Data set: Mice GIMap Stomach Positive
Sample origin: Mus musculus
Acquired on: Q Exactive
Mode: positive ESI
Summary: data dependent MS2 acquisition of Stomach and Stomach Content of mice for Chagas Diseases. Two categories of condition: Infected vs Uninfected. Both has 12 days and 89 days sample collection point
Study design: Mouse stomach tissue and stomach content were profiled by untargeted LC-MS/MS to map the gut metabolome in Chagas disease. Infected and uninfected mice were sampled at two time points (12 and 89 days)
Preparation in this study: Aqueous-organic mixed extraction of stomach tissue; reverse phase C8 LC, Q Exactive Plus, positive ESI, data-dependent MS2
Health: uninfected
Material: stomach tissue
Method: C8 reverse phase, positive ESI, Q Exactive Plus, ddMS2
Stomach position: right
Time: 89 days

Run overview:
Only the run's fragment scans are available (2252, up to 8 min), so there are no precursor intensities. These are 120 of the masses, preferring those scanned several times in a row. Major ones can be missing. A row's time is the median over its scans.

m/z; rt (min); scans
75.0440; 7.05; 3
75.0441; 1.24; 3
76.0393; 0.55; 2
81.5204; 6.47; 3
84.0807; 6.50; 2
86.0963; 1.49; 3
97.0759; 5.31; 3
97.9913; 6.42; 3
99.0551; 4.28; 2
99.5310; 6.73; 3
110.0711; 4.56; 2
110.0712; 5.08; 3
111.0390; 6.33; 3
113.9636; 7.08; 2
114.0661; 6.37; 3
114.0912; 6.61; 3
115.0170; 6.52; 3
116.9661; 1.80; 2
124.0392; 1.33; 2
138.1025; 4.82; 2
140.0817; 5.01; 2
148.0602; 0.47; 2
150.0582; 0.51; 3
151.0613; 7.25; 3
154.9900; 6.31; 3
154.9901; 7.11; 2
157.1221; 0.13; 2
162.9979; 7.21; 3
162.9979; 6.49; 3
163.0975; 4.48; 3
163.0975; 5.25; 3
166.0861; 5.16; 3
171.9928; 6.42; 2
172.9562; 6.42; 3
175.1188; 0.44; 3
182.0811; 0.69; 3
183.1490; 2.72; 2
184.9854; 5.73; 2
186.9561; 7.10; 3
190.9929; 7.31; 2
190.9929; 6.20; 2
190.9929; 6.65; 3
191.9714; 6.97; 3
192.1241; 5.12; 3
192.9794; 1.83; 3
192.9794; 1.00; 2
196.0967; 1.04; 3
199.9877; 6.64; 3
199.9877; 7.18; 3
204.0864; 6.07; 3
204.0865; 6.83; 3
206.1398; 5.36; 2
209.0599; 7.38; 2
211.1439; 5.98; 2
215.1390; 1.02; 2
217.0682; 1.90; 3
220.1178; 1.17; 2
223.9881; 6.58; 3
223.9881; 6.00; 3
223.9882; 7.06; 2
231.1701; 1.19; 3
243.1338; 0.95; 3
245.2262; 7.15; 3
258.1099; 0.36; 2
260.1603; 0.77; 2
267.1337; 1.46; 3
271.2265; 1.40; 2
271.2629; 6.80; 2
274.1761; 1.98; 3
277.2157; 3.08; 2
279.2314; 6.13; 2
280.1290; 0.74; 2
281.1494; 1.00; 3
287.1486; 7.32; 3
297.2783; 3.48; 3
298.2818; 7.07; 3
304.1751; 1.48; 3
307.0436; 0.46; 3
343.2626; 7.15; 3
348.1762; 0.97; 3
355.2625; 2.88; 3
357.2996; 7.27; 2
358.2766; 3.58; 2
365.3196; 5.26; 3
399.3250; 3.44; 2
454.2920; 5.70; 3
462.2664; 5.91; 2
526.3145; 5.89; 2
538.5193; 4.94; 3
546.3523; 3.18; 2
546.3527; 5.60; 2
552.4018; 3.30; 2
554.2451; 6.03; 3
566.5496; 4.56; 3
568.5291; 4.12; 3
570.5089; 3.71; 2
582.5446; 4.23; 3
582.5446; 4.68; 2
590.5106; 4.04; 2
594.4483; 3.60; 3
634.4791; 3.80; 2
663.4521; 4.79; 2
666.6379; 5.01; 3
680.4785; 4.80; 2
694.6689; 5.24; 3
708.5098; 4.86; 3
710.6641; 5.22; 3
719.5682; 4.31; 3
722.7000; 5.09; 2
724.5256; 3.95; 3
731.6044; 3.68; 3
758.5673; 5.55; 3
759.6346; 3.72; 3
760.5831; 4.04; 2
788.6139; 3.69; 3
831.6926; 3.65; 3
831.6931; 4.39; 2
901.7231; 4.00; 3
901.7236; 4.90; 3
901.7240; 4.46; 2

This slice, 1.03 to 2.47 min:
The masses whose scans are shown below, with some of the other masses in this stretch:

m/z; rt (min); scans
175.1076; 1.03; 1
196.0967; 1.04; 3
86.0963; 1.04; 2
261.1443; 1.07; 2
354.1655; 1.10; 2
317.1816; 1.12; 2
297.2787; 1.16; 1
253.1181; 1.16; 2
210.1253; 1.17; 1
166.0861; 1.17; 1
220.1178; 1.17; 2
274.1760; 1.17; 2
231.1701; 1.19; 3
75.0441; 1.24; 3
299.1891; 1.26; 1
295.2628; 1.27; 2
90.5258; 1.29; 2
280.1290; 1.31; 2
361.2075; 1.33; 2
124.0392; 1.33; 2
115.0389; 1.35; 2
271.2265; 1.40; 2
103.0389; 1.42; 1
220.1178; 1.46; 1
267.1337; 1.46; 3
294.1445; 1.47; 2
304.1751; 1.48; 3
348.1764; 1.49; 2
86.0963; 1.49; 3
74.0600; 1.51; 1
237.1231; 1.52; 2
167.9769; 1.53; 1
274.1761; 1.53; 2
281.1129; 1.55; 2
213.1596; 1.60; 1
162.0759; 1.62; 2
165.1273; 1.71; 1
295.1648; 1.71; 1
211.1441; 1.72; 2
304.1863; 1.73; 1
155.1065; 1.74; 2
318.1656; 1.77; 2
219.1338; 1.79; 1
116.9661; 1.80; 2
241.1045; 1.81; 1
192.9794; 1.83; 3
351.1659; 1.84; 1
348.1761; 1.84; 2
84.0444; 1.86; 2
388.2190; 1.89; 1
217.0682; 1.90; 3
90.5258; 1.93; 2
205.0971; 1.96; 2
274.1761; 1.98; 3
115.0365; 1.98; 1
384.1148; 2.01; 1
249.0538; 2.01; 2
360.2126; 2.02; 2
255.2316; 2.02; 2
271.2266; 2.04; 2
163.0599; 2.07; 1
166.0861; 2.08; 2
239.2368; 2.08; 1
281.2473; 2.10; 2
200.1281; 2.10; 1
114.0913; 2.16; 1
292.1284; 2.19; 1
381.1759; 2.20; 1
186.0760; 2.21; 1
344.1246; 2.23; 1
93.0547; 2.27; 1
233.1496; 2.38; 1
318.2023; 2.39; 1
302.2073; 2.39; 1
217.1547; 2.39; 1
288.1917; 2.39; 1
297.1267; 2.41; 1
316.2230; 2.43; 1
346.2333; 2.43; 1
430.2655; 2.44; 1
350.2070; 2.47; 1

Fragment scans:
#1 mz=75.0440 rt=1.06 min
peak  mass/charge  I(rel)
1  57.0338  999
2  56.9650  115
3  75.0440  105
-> C3H7O2+; most likely C3H6O2 as [M+H]+. No structure assigned.
Peak assignments:
- m/z 57.0338 C3H5O+ (loss of H2O)
- m/z 75.0440 C3H7O2+ precursor
Candidates, with the chance of each:
- propionate, CCC(=O)O as [M+H]+: 21%
- Reuterin, O=CCCO as [M+H]+: 13%
- Hydroxyacetone, CC(=O)CO as [M+H]+: 11%
- Glycerol, OCC(O)CO as [M+H-H2O]+: 5%
- something else: 50%

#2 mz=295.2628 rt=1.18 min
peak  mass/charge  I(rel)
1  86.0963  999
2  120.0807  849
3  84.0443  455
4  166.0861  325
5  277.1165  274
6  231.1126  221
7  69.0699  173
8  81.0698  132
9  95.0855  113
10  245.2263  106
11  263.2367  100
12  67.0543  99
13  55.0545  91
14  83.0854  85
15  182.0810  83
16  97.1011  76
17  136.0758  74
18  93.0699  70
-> By mass alone: 97.1011 C7H13+, 95.0855 C7H11+, 93.0699 C7H9+, 86.0963 C5H12N+, 84.0443 C4H6NO+, 83.0854 C6H11+, 81.0698 C6H9+, 69.0699 C5H9+, 67.0543 C5H7+, 55.0545 C4H7+. Commonly read as 86.0963 (leucine or isoleucine immonium), 84.0443 (glutamate or glutamine fragment), though other structures fit.

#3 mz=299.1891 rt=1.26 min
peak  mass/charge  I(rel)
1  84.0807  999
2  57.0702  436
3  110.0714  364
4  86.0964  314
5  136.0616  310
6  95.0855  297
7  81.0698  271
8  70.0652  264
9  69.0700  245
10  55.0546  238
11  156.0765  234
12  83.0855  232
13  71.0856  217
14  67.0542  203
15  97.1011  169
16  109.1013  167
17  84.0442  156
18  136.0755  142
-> By mass alone: 136.0755 C8H10NO+, 110.0714 C5H8N3+, 109.1013 C8H13+, 97.1011 C7H13+, 95.0855 C7H11+, 86.0964 C5H12N+, 84.0807 C5H10N+, 84.0442 C4H6NO+, 83.0855 C6H11+, 81.0698 C6H9+, 71.0856 C5H11+, 70.0652 C4H8N+, 69.0700 C5H9+, 67.0542 C5H7+, 57.0702 C4H9+, 55.0546 C4H7+. Commonly read as 110.0714 (histidine immonium), 86.0964 (leucine or isoleucine immonium), 84.0807 (lysine or pipecolate immonium), though other structures fit.

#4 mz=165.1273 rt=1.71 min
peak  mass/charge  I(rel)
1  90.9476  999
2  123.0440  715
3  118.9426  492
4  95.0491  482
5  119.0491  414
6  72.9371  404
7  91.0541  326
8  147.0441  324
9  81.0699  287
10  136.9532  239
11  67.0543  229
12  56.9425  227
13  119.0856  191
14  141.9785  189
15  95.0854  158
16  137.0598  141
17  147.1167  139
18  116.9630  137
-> Neutral losses: H2O to 147.1167, C2H6O to 119.0856. By mass alone: 147.1167 C11H15+, 119.0856 C9H11+, 95.0854 C7H11+, 95.0491 C6H7O+, 91.0541 C7H7+, 81.0699 C6H9+, 67.0543 C5H7+. Commonly read as 91.0541 (benzyl or tropylium), though other structures fit.

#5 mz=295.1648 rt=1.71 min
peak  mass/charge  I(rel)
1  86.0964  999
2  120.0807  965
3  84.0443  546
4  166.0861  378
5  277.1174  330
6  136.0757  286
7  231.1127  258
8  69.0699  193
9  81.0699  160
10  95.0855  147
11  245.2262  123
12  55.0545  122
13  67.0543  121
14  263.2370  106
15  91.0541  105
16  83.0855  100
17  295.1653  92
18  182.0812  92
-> C15H23N2O4+; most likely C15H22N2O4 as [M+H]+. No structure assigned. Class: Carboxylic acids and derivatives.
Peak assignments:
- m/z 55.0545 C4H7+
- m/z 67.0543 C5H7+
- m/z 69.0699 C5H9+
- m/z 81.0699 C6H9+
- m/z 83.0855 C6H11+
- m/z 84.0443 C4H6NO+
- m/z 86.0964 C5H12N+
- m/z 91.0541 C7H7+
- m/z 95.0855 C7H11+
- m/z 120.0807 C8H10N+ (loss of C7H13NO4)
- m/z 136.0757 C8H10NO+ (loss of C7H13NO3)
- m/z 166.0861 C9H12NO2+ (loss of C6H11NO2)
- m/z 182.0812 C9H12NO3+ (loss of C6H11NO)
- m/z 231.1127 C13H15N2O2+
- m/z 295.1653 C15H23N2O4+ precursor

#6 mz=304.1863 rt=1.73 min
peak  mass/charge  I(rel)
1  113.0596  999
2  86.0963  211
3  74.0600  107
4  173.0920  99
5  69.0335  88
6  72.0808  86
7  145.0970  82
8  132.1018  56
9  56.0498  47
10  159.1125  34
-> C13H26N3O5+; most likely C13H25N3O5 as [M+H]+. No structure assigned.
Peak assignments:
- m/z 56.0498 C3H6N+
- m/z 69.0335 C4H5O+
- m/z 72.0808 C4H10N+
- m/z 74.0600 C3H8NO+
- m/z 86.0963 C5H12N+
- m/z 113.0596 C6H9O2+ (loss of C7H17N3O3)
- m/z 132.1018 C6H14NO2+ (loss of C7H12N2O3)
- m/z 145.0970 C6H13N2O2+ (loss of C7H13NO3)
- m/z 173.0920 C7H13N2O3+ (loss of C6H13NO2)
Candidates for C13H25N3O5 [M+H]+, with the chance of each:
- Thr-Ala-Ile, CCC(C)C(NC(=O)C(C)NC(=O)C(N)C(C)O)C(=O)O: 23%
- Ala-Thr-Ile, CCC(C)C(NC(=O)C(NC(=O)C(C)N)C(C)O)C(=O)O: 3%
- something else: 74%

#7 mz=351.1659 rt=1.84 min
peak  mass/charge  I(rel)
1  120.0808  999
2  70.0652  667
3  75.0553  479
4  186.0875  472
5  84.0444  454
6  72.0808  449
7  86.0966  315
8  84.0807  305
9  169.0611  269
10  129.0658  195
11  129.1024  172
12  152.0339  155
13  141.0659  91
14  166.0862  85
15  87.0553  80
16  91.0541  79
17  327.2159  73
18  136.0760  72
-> C16H23N4O5+; most likely C16H22N4O5 as [M+H]+. No structure assigned.
Peak assignments:
- m/z 70.0652 C4H8N+
- m/z 72.0808 C4H10N+
- m/z 75.0553 C2H7N2O+
- m/z 84.0444 C4H6NO+
- m/z 84.0807 C5H10N+
- m/z 86.0966 C5H12N+
- m/z 87.0553 C3H7N2O+
- m/z 91.0541 C7H7+
- m/z 120.0808 C8H10N+
- m/z 129.0658 C5H9N2O2+
- m/z 129.1024 C6H13N2O+
- m/z 136.0760 C8H10NO+
- m/z 141.0659 C6H9N2O2+
- m/z 152.0339 C7H6NO3+ (loss of C9H17N3O2)
- m/z 166.0862 C9H12NO2+ (loss of C7H11N3O3)
- m/z 169.0611 C7H9N2O3+ (loss of C9H14N2O2)
- m/z 186.0875 C7H12N3O3+ (loss of C9H11NO2)

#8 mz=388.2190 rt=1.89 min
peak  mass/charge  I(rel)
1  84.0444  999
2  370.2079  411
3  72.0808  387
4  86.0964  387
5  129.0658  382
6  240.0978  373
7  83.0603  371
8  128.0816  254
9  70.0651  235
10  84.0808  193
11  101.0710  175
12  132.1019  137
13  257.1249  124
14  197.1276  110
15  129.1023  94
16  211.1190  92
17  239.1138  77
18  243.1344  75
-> C16H30N5O6+; most likely C16H29N5O6 as [M+H]+. No structure assigned. Class: Polypeptides.
Peak assignments:
- m/z 70.0651 C4H8N+
- m/z 72.0808 C4H10N+
- m/z 83.0603 C4H7N2+
- m/z 84.0444 C4H6NO+
- m/z 84.0808 C5H10N+
- m/z 86.0964 C5H12N+
- m/z 101.0710 C4H9N2O+
- m/z 128.0816 C5H10N3O+
- m/z 129.0658 C5H9N2O2+
- m/z 129.1023 C6H13N2O+
- m/z 132.1019 C6H14NO2+
- m/z 197.1276 C10H17N2O2+ (loss of C6H13N3O4)
- m/z 211.1190 C9H15N4O2+ (loss of C7H15NO4)
- m/z 239.1138 C10H15N4O3+ (loss of C6H15NO3)
- m/z 240.0978 C10H14N3O4+ (loss of C6H16N2O2)
- m/z 243.1344 C11H19N2O4+ (loss of C5H11N3O2)
- m/z 257.1249 C10H17N4O4+ (loss of C6H13NO2)
- m/z 370.2079 C16H28N5O5+ (loss of H2O)
Candidates for C16H29N5O6 [M+H]+, with the chance of each:
- Gln-Gln-Leu, CC(C)CC(NC(=O)C(CCC(N)=O)NC(=O)C(N)CCC(N)=O)C(=O)O: 43%
- Gln-Gln-Ile, CCC(C)C(NC(=O)C(CCC(N)=O)NC(=O)C(N)CCC(N)=O)C(=O)O: 10%
- something else: 47%

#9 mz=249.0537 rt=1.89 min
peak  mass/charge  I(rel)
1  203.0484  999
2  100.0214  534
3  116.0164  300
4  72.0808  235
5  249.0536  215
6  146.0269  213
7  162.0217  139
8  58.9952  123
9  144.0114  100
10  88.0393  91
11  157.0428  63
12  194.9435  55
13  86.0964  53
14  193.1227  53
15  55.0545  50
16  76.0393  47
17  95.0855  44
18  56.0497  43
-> C8H13N2O5S+; most likely C8H12N2O5S as [M+H]+. No structure assigned. Class: Carboxylic acids and derivatives.
Peak assignments:
- m/z 55.0545 C4H7+ (loss of C4H6N2O5S)
- m/z 56.0497 C3H6N+ (loss of C5H7NO5S)
- m/z 58.9952 C2H3S+ (loss of C6H10N2O5)
- m/z 72.0808 C4H10N+ (loss of C4H3NO5S)
- m/z 76.0393 C2H6NO2+ (loss of C6H7NO3S)
- m/z 86.0964 C5H12N+ (loss of C3HNO5S)
- m/z 88.0393 C3H6NO2+ (loss of C5H7NO3S)
- m/z 95.0855 C7H11+ (loss of CH2N2O5S)
- m/z 100.0214 C4H6NS+ (loss of C4H7NO5)
- m/z 116.0164 C4H6NOS+ (loss of C4H7NO4)
- m/z 144.0114 C5H6NO2S+ (loss of C3H7NO3)
- m/z 146.0269 C5H8NO2S+ (loss of C3H5NO3)
- m/z 157.0428 C6H9N2OS+ (loss of C2H4O4)
- m/z 162.0217 C5H8NO3S+ (loss of C3H5NO2)
- m/z 203.0484 C7H11N2O3S+ (loss of CH2O2)
- m/z 249.0536 C8H13N2O5S+ precursor
Candidates for C8H12N2O5S [M+H]+, with the chance of each:
- CC1(C(=O)O)NC(C(=O)NCC(=O)O)CS1 (in silico): 8%
- O=C(O)CNC(=O)C1CSCC(C(=O)O)N1 (in silico): 6%
- something else: 86%

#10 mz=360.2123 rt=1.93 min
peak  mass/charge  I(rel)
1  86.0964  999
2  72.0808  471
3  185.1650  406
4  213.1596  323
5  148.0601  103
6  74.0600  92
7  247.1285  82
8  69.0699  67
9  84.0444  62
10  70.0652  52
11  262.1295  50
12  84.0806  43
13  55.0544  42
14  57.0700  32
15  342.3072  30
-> C16H30N3O6+; most likely C16H29N3O6 as [M+H]+. No structure assigned.
Peak assignments:
- m/z 55.0544 C4H7+
- m/z 69.0699 C5H9+
- m/z 70.0652 C4H8N+
- m/z 72.0808 C4H10N+
- m/z 74.0600 C3H8NO+
- m/z 84.0444 C4H6NO+
- m/z 84.0806 C5H10N+
- m/z 86.0964 C5H12N+
- m/z 148.0601 C5H10NO4+
- m/z 185.1650 C10H21N2O+ (loss of C6H9NO5)
- m/z 213.1596 C11H21N2O2+ (loss of C5H9NO4)
- m/z 247.1285 C10H19N2O5+ (loss of C6H11NO)
Candidates for C16H29N3O6 [M+H]+, with the chance of each:
- Ile-Val-Glu, CCC(C)C(N)C(=O)NC(C(=O)NC(CCC(=O)O)C(=O)O)C(C)C: 48%
- Leu-Val-Glu, CC(C)CC(N)C(=O)NC(C(=O)NC(CCC(=O)O)C(=O)O)C(C)C: 6%
- Val-Ile-Glu, CCC(C)C(NC(=O)C(N)C(C)C)C(=O)NC(CCC(=O)O)C(=O)O: 4%
- something else: 42%

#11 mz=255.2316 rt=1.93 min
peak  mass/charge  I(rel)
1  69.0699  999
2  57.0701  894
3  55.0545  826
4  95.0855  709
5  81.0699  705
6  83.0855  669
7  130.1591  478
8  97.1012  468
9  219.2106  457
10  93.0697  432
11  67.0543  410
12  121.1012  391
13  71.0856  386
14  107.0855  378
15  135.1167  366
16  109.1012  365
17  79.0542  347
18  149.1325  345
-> Putatively 16-hydroxypalmitic acid (C16H32O3, [M+H-H2O]+): C(CCO)CCCCCCCCCCCCC(=O)O Chain, branch and double-bond positions are not determined.
Peak assignments:
- m/z 55.0545 C4H7+
- m/z 57.0701 C4H9+ (loss of C12H22O2)
- m/z 67.0543 C5H7+ (loss of C11H24O2)
- m/z 69.0699 C5H9+ (loss of C11H22O2)
- m/z 71.0856 C5H11+ (loss of C11H20O2)
- m/z 79.0542 C6H7+
- m/z 81.0699 C6H9+ (loss of C10H22O2)
- m/z 83.0855 C6H11+ (loss of C10H20O2)
- m/z 93.0697 C7H9+
- m/z 95.0855 C7H11+ (loss of C9H20O2)
- m/z 97.1012 C7H13+ (loss of C9H18O2)
- m/z 107.0855 C8H11+
- m/z 109.1012 C8H13+ (loss of C8H18O2)
- m/z 121.1012 C9H13+
- m/z 135.1167 C10H15+
- m/z 219.2106 C16H27+ (loss of 2 H2O)

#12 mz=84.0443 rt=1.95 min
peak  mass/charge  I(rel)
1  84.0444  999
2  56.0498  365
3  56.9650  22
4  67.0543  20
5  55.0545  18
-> Composition C4H6NO+; not identified further. May be an in-source fragment.
Peak assignments:
- m/z 56.0498 C3H6N+ (loss of CO)
- m/z 84.0444 C4H6NO+ precursor

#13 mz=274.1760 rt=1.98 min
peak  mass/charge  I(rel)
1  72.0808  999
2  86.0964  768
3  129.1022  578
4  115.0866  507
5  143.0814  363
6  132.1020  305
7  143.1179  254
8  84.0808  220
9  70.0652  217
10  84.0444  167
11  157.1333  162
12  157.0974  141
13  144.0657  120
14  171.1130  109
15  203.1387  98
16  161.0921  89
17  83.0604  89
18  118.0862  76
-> C12H24N3O4+; most likely C12H23N3O4 as [M+H]+. No structure assigned.
Peak assignments:
- m/z 70.0652 C4H8N+
- m/z 72.0808 C4H10N+
- m/z 83.0604 C4H7N2+ (loss of C8H17NO4)
- m/z 84.0444 C4H6NO+ (loss of C8H18N2O3)
- m/z 84.0808 C5H10N+ (loss of C7H14N2O4)
- m/z 86.0964 C5H12N+ (loss of C7H12N2O4)
- m/z 115.0866 C5H11N2O+ (loss of C7H13NO3)
- m/z 118.0862 C5H12NO2+ (loss of C7H12N2O2)
- m/z 129.1022 C6H13N2O+ (loss of C6H11NO3)
- m/z 132.1020 C6H14NO2+ (loss of C6H10N2O2)
- m/z 143.0814 C6H11N2O2+ (loss of C6H13NO2)
- m/z 143.1179 C7H15N2O+ (loss of C5H9NO3)
- m/z 144.0657 C6H10NO3+ (loss of C6H14N2O)
- m/z 157.0974 C7H13N2O2+ (loss of C5H11NO2)
- m/z 157.1333 C8H17N2O+ (loss of C4H7NO3)
- m/z 161.0921 C6H13N2O3+ (loss of C6H11NO)
- m/z 171.1130 C8H15N2O2+ (loss of C4H9NO2)
- m/z 203.1387 C9H19N2O3+ (loss of C3H5NO)
Candidates for C12H23N3O4 [M+H]+, with the chance of each:
- Ala-Ala-Ile, CCC(C)C(NC(=O)C(C)NC(=O)C(C)N)C(=O)O: 12%
- Gly-Val-Val, CC(C)C(NC(=O)C(NC(=O)CN)C(C)C)C(=O)O: 12%
- something else: 76%

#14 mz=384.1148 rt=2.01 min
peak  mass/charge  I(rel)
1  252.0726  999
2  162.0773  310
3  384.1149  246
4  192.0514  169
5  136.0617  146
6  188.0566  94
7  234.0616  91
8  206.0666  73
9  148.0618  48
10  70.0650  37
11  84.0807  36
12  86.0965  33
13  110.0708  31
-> [M+H]+ of S-N6-succinyladenosine (C14H17N5O8); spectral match. O=C(O)CC(Nc1ncnc2c1ncn2C1OC(CO)C(O)C1O)C(=O)O.
Peak assignments:
- m/z 136.0617 C5H6N5+ protonated adenine
- m/z 148.0618 C6H6N5+
- m/z 162.0773 C7H8N5+
- m/z 188.0566 C8H6N5O+ (loss of C6H12O7)
- m/z 192.0514 C7H6N5O2+ (loss of C7H12O6)
- m/z 252.0726 C9H10N5O4+ (piece *n1cnc2c(NC(CC(=O)O)C(=O)O)ncnc21)
- m/z 384.1149 C14H18N5O8+ precursor

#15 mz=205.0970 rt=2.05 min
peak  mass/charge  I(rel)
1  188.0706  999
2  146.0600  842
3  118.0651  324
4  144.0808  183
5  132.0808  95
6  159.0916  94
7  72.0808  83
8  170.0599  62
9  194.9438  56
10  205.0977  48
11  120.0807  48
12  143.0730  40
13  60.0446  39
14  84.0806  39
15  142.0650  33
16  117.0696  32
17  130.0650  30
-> [M+H]+, C11H12N2O2, NC(Cc1c[nH]c2ccccc12)C(=O)O, Tryptophan [level 2].
Peak assignments:
- m/z 117.0696 C9H9+ (loss of C2H4N2O2)
- m/z 118.0651 C8H8N+ (piece *c1c[nH]c2ccccc12)
- m/z 130.0650 C9H8N+ indolylmethyl (quinolinium)
- m/z 132.0808 C9H10N+ (piece *Cc1c[nH]c2ccccc12)
- m/z 142.0650 C10H8N+ (loss of CH5NO2)
- m/z 144.0808 C10H10N+ (loss of CH3NO2)
- m/z 146.0600 C9H8NO+ (loss of C2H5NO)
- m/z 159.0916 C10H11N2+ tryptophan immonium
- m/z 170.0599 C11H8NO+ (loss of H2O + NH3)
- m/z 188.0706 C11H10NO2+ (loss of NH3)
- m/z 205.0977 C11H13N2O2+ precursor

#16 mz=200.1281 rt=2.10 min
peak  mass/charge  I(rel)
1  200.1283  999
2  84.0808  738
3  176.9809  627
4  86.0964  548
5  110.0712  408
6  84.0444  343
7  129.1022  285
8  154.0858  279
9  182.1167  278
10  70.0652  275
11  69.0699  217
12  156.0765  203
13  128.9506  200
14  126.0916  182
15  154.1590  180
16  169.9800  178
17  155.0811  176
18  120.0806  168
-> Composition C10H18NO3+; not identified further.
Peak assignments:
- m/z 69.0699 C5H9+ (loss of C5H9NO3)
- m/z 70.0652 C4H8N+ (loss of C6H10O3)
- m/z 84.0444 C4H6NO+ (loss of C6H12O2)
- m/z 84.0808 C5H10N+ (loss of C5H8O3)
- m/z 86.0964 C5H12N+ (loss of C5H6O3)
- m/z 120.0806 C8H10N+
- m/z 126.0916 C7H12NO+ (loss of C3H6O2)
- m/z 154.0858 C8H12NO2+ (loss of C2H6O)
- m/z 182.1167 C10H16NO2+ (loss of H2O)
- m/z 200.1283 C10H18NO3+ precursor

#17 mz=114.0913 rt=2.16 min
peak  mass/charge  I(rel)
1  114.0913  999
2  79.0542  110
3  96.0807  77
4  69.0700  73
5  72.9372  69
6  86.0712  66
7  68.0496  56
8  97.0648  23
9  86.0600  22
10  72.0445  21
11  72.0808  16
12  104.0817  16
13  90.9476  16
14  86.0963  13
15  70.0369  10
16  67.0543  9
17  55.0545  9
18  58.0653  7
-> Composition C6H12NO+; not identified further.
Peak assignments:
- m/z 55.0545 C4H7+ (loss of C2H5NO)
- m/z 58.0653 C3H8N+ (loss of C3H4O)
- m/z 67.0543 C5H7+ (loss of CH5NO)
- m/z 68.0496 C4H6N+ (loss of C2H6O)
- m/z 69.0700 C5H9+ (loss of CH3NO)
- m/z 72.0445 C3H6NO+ (loss of C3H6)
- m/z 72.0808 C4H10N+ (loss of C2H2O)
- m/z 79.0542 C6H7+ (loss of H2O + NH3)
- m/z 86.0600 C4H8NO+ (loss of C2H4)
- m/z 86.0963 C5H12N+ (loss of CO)
- m/z 96.0807 C6H10N+ (loss of H2O)
- m/z 97.0648 C6H9O+ (loss of NH3)
- m/z 114.0913 C6H12NO+ precursor

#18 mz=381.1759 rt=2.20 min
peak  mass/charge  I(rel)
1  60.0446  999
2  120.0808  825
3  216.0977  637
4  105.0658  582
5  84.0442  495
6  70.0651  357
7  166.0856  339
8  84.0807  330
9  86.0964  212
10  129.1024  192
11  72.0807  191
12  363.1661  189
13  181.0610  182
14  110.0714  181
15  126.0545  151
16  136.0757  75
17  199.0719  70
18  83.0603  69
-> C17H25N4O6+; most likely C17H24N4O6 as [M+H]+. No structure assigned. Class: Polypeptides.
Peak assignments:
- m/z 60.0446 C2H6NO+
- m/z 70.0651 C4H8N+
- m/z 72.0807 C4H10N+
- m/z 83.0603 C4H7N2+
- m/z 84.0442 C4H6NO+
- m/z 84.0807 C5H10N+
- m/z 86.0964 C5H12N+
- m/z 105.0658 C3H9N2O2+
- m/z 110.0714 C5H8N3+
- m/z 120.0808 C8H10N+
- m/z 126.0545 C6H8NO2+
- m/z 129.1024 C6H13N2O+
- m/z 136.0757 C8H10NO+
- m/z 166.0856 C9H12NO2+
- m/z 181.0610 C8H9N2O3+
- m/z 199.0719 C8H11N2O4+ (loss of C9H14N2O2)
- m/z 216.0977 C8H14N3O4+ (loss of C9H11NO2)
- m/z 363.1661 C17H23N4O5+ (loss of H2O)
Candidates for C17H24N4O6 [M+H]+, with the chance of each:
- Ser-Gln-Phe, NC(=O)CCC(NC(=O)C(N)CO)C(=O)NC(Cc1ccccc1)C(=O)O: 59%
- something else: 41%

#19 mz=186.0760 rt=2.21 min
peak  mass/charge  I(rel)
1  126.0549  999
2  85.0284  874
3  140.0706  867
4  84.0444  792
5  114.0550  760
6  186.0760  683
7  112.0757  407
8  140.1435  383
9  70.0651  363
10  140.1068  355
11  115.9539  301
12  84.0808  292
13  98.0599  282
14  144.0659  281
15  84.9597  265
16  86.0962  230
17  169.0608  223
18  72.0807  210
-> Composition C8H12NO4+; not identified further.
Peak assignments:
- m/z 70.0651 C4H8N+ (loss of C4H4O4)
- m/z 72.0807 C4H10N+ (loss of C4H2O4)
- m/z 84.0444 C4H6NO+ (loss of C4H6O3)
- m/z 84.0808 C5H10N+ (loss of C3H2O4)
- m/z 85.0284 C4H5O2+ (loss of C4H7NO2)
- m/z 86.0962 C5H12N+ (loss of C3O4)
- m/z 98.0599 C5H8NO+ (loss of C3H4O3)
- m/z 112.0757 C6H10NO+ (loss of C2H2O3)
- m/z 114.0550 C5H8NO2+ (loss of C3H4O2)
- m/z 126.0549 C6H8NO2+ (loss of C2H4O2)
- m/z 140.0706 C7H10NO2+ (loss of CH2O2)
- m/z 144.0659 C6H10NO3+ (loss of C2H2O)
- m/z 186.0760 C8H12NO4+ precursor

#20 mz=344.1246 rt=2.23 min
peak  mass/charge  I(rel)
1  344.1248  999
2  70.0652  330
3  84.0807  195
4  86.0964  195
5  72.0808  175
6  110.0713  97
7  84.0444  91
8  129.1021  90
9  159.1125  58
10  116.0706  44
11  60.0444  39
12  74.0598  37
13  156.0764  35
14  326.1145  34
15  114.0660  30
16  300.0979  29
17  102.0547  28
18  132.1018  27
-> C12H23N3NaO5S+; most likely C12H23N3O5S as [M+Na]+. No structure assigned. Another ion of the same compound would help confirm this.
Peak assignments:
- m/z 60.0444 C2H6NO+
- m/z 70.0652 C4H8N+
- m/z 72.0808 C4H10N+
- m/z 74.0598 C3H8NO+
- m/z 84.0444 C4H6NO+
- m/z 84.0807 C5H10N+
- m/z 86.0964 C5H12N+
- m/z 102.0547 C4H8NO2+
- m/z 110.0713 C5H8N3+
- m/z 114.0660 C4H8N3O+
- m/z 116.0706 C5H10NO2+
- m/z 129.1021 C6H13N2O+
- m/z 132.1018 C6H14NO2+
- m/z 156.0764 C6H10N3O2+ (loss of C6H13NaO3S)
- m/z 159.1125 C7H15N2O2+ (loss of C5H8NNaO3S)
- m/z 300.0979 C10H19N3NaO4S+ (loss of C2H4O)
- m/z 326.1145 C12H21N3NaO4S+ (loss of H2O)
- m/z 344.1248 C12H23N3NaO5S+ precursor

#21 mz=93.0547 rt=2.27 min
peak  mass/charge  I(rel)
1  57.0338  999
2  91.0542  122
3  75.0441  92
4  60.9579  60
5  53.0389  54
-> C3H9O3+; most likely C3H8O3 as [M+H]+. No structure assigned. Class: Organooxygen compounds.
Peak assignments:
- m/z 57.0338 C3H5O+ (loss of 2 H2O)
- m/z 75.0441 C3H7O2+ (loss of H2O)
Candidates for C3H8O3 [M+H]+, with the chance of each:
- Glycerol, OCC(O)CO: 62%
- something else: 38%

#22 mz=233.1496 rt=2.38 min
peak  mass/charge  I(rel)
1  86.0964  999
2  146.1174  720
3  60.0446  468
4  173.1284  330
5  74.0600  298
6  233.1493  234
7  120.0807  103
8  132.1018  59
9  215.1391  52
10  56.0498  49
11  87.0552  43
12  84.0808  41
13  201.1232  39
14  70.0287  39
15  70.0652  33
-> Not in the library, but it fragments like Ser-Ile (CCC(C)C(NC(=O)C(N)CO)C(=O)O) offset by +14.0157 = +CH2. Formula C10H20N2O4, [M+H]+. Reads as one more CH2 (methylated form or homolog). The link is tentative.
Peak assignments:
- m/z 56.0498 C3H6N+ (loss of C7H15NO4)
- m/z 60.0446 C2H6NO+ (loss of C8H15NO3)
- m/z 70.0652 C4H8N+ (loss of C6H13NO4)
- m/z 74.0600 C3H8NO+ (loss of C7H13NO3)
- m/z 84.0808 C5H10N+ (loss of C5H11NO4)
- m/z 86.0964 C5H12N+ (loss of C5H9NO4)
- m/z 87.0552 C3H7N2O+ (loss of C7H14O3)
- m/z 132.1018 C6H14NO2+ (loss of C4H7NO2)
- m/z 146.1174 C7H16NO2+ (loss of C3H5NO2)
- m/z 173.1284 C8H17N2O2+ (loss of C2H4O2)
- m/z 201.1232 C9H17N2O3+ (loss of CH4O)
- m/z 215.1391 C10H19N2O3+ (loss of H2O)
- m/z 233.1493 C10H21N2O4+ precursor

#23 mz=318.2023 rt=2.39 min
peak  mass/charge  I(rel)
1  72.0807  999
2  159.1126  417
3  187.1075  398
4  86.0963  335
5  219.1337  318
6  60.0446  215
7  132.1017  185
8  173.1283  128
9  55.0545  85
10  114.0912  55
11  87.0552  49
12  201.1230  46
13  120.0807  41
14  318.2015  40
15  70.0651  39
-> C14H28N3O5+; most likely C14H27N3O5 as [M+H]+. No structure assigned. Class: Polypeptides.
Peak assignments:
- m/z 55.0545 C4H7+
- m/z 60.0446 C2H6NO+
- m/z 72.0807 C4H10N+
- m/z 86.0963 C5H12N+
- m/z 87.0552 C3H7N2O+
- m/z 114.0912 C6H12NO+
- m/z 120.0807 C8H10N+
- m/z 132.1017 C6H14NO2+ (loss of C8H14N2O3)
- m/z 159.1126 C7H15N2O2+ (loss of C7H13NO3)
- m/z 173.1283 C8H17N2O2+ (loss of C6H11NO3)
- m/z 187.1075 C8H15N2O3+ (loss of C6H13NO2)
- m/z 201.1230 C9H17N2O3+ (loss of C5H11NO2)
- m/z 219.1337 C9H19N2O4+ (loss of C5H9NO)
- m/z 318.2015 C14H28N3O5+ precursor

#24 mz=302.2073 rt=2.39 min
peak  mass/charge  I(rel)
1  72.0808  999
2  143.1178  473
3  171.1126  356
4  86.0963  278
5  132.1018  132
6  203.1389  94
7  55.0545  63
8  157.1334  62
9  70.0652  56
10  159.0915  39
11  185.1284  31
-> C14H28N3O4+; most likely C14H27N3O4 as [M+H]+. No structure assigned.
Peak assignments:
- m/z 55.0545 C4H7+
- m/z 70.0652 C4H8N+
- m/z 72.0808 C4H10N+
- m/z 86.0963 C5H12N+
- m/z 132.1018 C6H14NO2+ (loss of C8H14N2O2)
- m/z 143.1178 C7H15N2O+ (loss of C7H13NO3)
- m/z 157.1334 C8H17N2O+ (loss of C6H11NO3)
- m/z 171.1126 C8H15N2O2+ (loss of C6H13NO2)
- m/z 203.1389 C9H19N2O3+ (loss of C5H9NO)
Candidates for C14H27N3O4 [M+H]+, with the chance of each:
- Ala-Val-Ile, CCC(C)C(NC(=O)C(NC(=O)C(C)N)C(C)C)C(=O)O: 18%
- Ala-Val-Leu, CC(C)CC(NC(=O)C(NC(=O)C(C)N)C(C)C)C(=O)O: 12%
- something else: 70%

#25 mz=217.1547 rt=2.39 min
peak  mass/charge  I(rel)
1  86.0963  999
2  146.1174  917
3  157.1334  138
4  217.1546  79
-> C10H21N2O3+; most likely C10H20N2O3 as [M+H]+. No structure assigned.
Peak assignments:
- m/z 86.0963 C5H12N+ (loss of C5H9NO3)
- m/z 146.1174 C7H16NO2+ (loss of C3H5NO)
- m/z 157.1334 C8H17N2O+ (loss of C2H4O2)
- m/z 217.1546 C10H21N2O3+ precursor

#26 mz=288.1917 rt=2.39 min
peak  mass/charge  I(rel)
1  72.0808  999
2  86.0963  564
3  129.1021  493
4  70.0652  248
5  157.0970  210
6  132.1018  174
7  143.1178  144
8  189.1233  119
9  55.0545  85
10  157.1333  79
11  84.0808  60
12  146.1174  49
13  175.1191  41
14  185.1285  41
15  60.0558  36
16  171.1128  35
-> C13H26N3O4+; most likely C13H25N3O4 as [M+H]+. No structure assigned.
Peak assignments:
- m/z 55.0545 C4H7+
- m/z 70.0652 C4H8N+
- m/z 72.0808 C4H10N+
- m/z 84.0808 C5H10N+
- m/z 86.0963 C5H12N+
- m/z 129.1021 C6H13N2O+ (loss of C7H13NO3)
- m/z 132.1018 C6H14NO2+ (loss of C7H12N2O2)
- m/z 143.1178 C7H15N2O+ (loss of C6H11NO3)
- m/z 146.1174 C7H16NO2+ (loss of C6H10N2O2)
- m/z 157.0970 C7H13N2O2+ (loss of C6H13NO2)
- m/z 157.1333 C8H17N2O+ (loss of C5H9NO3)
- m/z 185.1285 C9H17N2O2+ (loss of C4H9NO2)
- m/z 189.1233 C8H17N2O3+ (loss of C5H9NO)
Candidates for C13H25N3O4 [M+H]+, with the chance of each:
- Gly-Ile-Val, CCC(C)C(NC(=O)CN)C(=O)NC(C(=O)O)C(C)C: 7%
- Gly-Val-Ile, CCC(C)C(NC(=O)C(NC(=O)CN)C(C)C)C(=O)O: 6%
- something else: 87%

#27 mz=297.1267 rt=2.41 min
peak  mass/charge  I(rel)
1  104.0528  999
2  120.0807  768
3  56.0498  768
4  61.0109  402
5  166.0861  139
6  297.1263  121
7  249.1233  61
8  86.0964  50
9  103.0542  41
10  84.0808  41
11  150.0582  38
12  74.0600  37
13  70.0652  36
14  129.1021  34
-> [M+H]+, C14H20N2O3S, CSCCC(N)C(=O)NC(Cc1ccccc1)C(=O)O, H-Met-Phe-OH [level 2].
Peak assignments:
- m/z 56.0498 C3H6N+
- m/z 61.0109 C2H5S+
- m/z 70.0652 C4H8N+
- m/z 74.0600 C3H8NO+
- m/z 84.0808 C5H10N+
- m/z 86.0964 C5H12N+
- m/z 104.0528 C4H10NS+ (piece *C(N)CCSC)
- m/z 120.0807 C8H10N+ phenylalanine immonium
- m/z 166.0861 C9H12NO2+ (piece *NC(Cc1ccccc1)C(=O)O)
- m/z 249.1233 C13H17N2O3+ (loss of CH4S)
- m/z 297.1263 C14H21N2O3S+ precursor

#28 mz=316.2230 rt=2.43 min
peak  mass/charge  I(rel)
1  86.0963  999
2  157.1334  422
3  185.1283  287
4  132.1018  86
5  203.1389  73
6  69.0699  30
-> C15H30N3O4+; most likely C15H29N3O4 as [M+H]+. No structure assigned.
Peak assignments:
- m/z 86.0963 C5H12N+
- m/z 132.1018 C6H14NO2+ (loss of C9H16N2O2)
- m/z 157.1334 C8H17N2O+ (loss of C7H13NO3)
- m/z 185.1283 C9H17N2O2+ (loss of C6H13NO2)
- m/z 203.1389 C9H19N2O3+ (loss of C6H11NO)
Candidates for C15H29N3O4 [M+H]+, with the chance of each:
- Ala-Ile-Ile, CCC(C)C(NC(=O)C(NC(=O)C(C)N)C(C)CC)C(=O)O: 8%
- Ala-Ile-Leu, CCC(C)C(NC(=O)C(C)N)C(=O)NC(CC(C)C)C(=O)O: 6%
- Ala-Leu-Ile, CCC(C)C(NC(=O)C(CC(C)C)NC(=O)C(C)N)C(=O)O: 5%
- Ala-Leu-Leu, CC(C)CC(NC(=O)C(CC(C)C)NC(=O)C(C)N)C(=O)O: 3%
- something else: 78%

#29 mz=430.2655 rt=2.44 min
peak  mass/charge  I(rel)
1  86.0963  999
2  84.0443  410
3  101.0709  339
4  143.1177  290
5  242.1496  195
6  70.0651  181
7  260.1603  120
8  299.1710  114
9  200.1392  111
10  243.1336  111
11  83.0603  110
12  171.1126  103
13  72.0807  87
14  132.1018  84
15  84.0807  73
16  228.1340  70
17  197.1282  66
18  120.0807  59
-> C19H36N5O6+; most likely C19H35N5O6 as [M+H]+. No structure assigned.
Peak assignments:
- m/z 70.0651 C4H8N+
- m/z 72.0807 C4H10N+
- m/z 83.0603 C4H7N2+
- m/z 84.0443 C4H6NO+
- m/z 84.0807 C5H10N+
- m/z 86.0963 C5H12N+
- m/z 101.0709 C4H9N2O+
- m/z 120.0807 C8H10N+
- m/z 132.1018 C6H14NO2+
- m/z 143.1177 C7H15N2O+
- m/z 171.1126 C8H15N2O2+
- m/z 197.1282 C10H17N2O2+
- m/z 200.1392 C9H18N3O2+
- m/z 228.1340 C10H18N3O3+
- m/z 242.1496 C11H20N3O3+ (loss of C8H16N2O3)
- m/z 243.1336 C11H19N2O4+ (loss of C8H17N3O2)
- m/z 260.1603 C11H22N3O4+ (loss of C8H14N2O2)
- m/z 299.1710 C13H23N4O4+ (loss of C6H13NO2)

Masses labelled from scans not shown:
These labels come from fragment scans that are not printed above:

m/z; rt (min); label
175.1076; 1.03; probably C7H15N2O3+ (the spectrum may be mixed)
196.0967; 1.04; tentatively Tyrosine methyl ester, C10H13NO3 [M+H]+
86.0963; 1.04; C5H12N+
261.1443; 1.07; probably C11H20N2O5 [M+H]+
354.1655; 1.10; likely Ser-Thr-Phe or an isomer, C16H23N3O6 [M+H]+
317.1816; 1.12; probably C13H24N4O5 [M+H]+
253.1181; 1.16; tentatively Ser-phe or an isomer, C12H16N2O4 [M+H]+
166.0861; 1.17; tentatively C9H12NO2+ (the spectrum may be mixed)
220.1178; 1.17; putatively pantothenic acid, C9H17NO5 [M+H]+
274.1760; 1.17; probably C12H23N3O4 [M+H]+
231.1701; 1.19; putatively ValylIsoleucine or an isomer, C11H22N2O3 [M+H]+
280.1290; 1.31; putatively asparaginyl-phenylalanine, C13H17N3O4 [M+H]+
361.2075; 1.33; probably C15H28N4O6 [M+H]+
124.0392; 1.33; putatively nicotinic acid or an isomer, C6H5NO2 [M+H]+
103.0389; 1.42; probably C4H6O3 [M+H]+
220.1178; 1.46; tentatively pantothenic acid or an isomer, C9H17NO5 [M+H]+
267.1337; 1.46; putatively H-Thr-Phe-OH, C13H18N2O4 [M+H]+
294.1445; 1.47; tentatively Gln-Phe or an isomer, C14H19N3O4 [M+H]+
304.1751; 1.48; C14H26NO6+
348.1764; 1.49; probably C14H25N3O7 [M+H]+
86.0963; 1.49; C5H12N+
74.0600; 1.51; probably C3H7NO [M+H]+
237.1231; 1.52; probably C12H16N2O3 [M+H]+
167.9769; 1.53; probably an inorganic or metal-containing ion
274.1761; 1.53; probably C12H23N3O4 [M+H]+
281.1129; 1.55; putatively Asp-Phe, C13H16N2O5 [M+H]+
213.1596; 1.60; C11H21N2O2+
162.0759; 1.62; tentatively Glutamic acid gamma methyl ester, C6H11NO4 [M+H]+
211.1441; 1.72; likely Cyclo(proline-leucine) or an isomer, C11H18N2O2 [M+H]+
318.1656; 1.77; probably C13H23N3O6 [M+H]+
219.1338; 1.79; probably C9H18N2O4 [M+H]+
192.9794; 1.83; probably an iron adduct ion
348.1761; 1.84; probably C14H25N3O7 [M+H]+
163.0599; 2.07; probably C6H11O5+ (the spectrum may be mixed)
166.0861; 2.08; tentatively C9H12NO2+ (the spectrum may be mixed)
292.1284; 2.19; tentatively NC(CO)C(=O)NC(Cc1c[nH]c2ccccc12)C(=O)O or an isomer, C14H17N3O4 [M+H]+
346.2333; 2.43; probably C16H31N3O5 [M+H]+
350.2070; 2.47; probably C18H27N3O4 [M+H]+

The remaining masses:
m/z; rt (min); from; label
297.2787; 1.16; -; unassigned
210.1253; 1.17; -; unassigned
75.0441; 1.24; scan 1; probably C3H6O2 [M+H]+
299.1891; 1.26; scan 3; unassigned
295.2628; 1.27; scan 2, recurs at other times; unassigned (perhaps background, or a peak's tail)
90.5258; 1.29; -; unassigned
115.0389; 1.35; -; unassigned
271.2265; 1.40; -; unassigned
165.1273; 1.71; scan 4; unassigned
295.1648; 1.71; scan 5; probably C15H22N2O4 [M+H]+
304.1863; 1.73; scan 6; probably C13H25N3O5 [M+H]+
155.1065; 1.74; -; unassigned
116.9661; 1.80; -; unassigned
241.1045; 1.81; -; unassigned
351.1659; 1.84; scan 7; probably C16H22N4O5 [M+H]+
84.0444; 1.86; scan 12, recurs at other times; C4H6NO+ (perhaps background, or a peak's tail)
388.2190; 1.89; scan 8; probably C16H29N5O6 [M+H]+
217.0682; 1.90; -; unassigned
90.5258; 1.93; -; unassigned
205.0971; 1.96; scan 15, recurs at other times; putatively Tryptophan, C11H12N2O2 [M+H]+ (perhaps background, or a peak's tail)
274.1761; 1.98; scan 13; probably C12H23N3O4 [M+H]+
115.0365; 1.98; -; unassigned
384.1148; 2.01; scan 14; putatively S-N6-succinyladenosine, C14H17N5O8 [M+H]+
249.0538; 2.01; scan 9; probably C8H12N2O5S [M+H]+
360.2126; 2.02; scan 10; probably C16H29N3O6 [M+H]+
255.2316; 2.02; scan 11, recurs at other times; putatively 16-hydroxypalmitic acid or an isomer, C16H32O3 [M+H-H2O]+ (perhaps background, or a peak's tail)
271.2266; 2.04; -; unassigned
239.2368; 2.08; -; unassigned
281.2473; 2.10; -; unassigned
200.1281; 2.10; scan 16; C10H18NO3+
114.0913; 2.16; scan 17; C6H12NO+
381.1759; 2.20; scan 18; probably C17H24N4O6 [M+H]+
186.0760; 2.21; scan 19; C8H12NO4+
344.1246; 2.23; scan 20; probably C12H23N3O5S [M+Na]+
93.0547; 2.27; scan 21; probably C3H8O3 [M+H]+
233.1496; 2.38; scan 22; probably C10H20N2O4 [M+H]+
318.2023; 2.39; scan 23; probably C14H27N3O5 [M+H]+
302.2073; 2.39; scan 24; probably C14H27N3O4 [M+H]+
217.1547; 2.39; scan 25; probably C10H20N2O3 [M+H]+
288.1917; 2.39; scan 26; probably C13H25N3O4 [M+H]+
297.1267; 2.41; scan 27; putatively H-Met-Phe-OH, C14H20N2O3S [M+H]+
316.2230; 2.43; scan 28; probably C15H29N3O4 [M+H]+
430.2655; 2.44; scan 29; probably C19H35N5O6 [M+H]+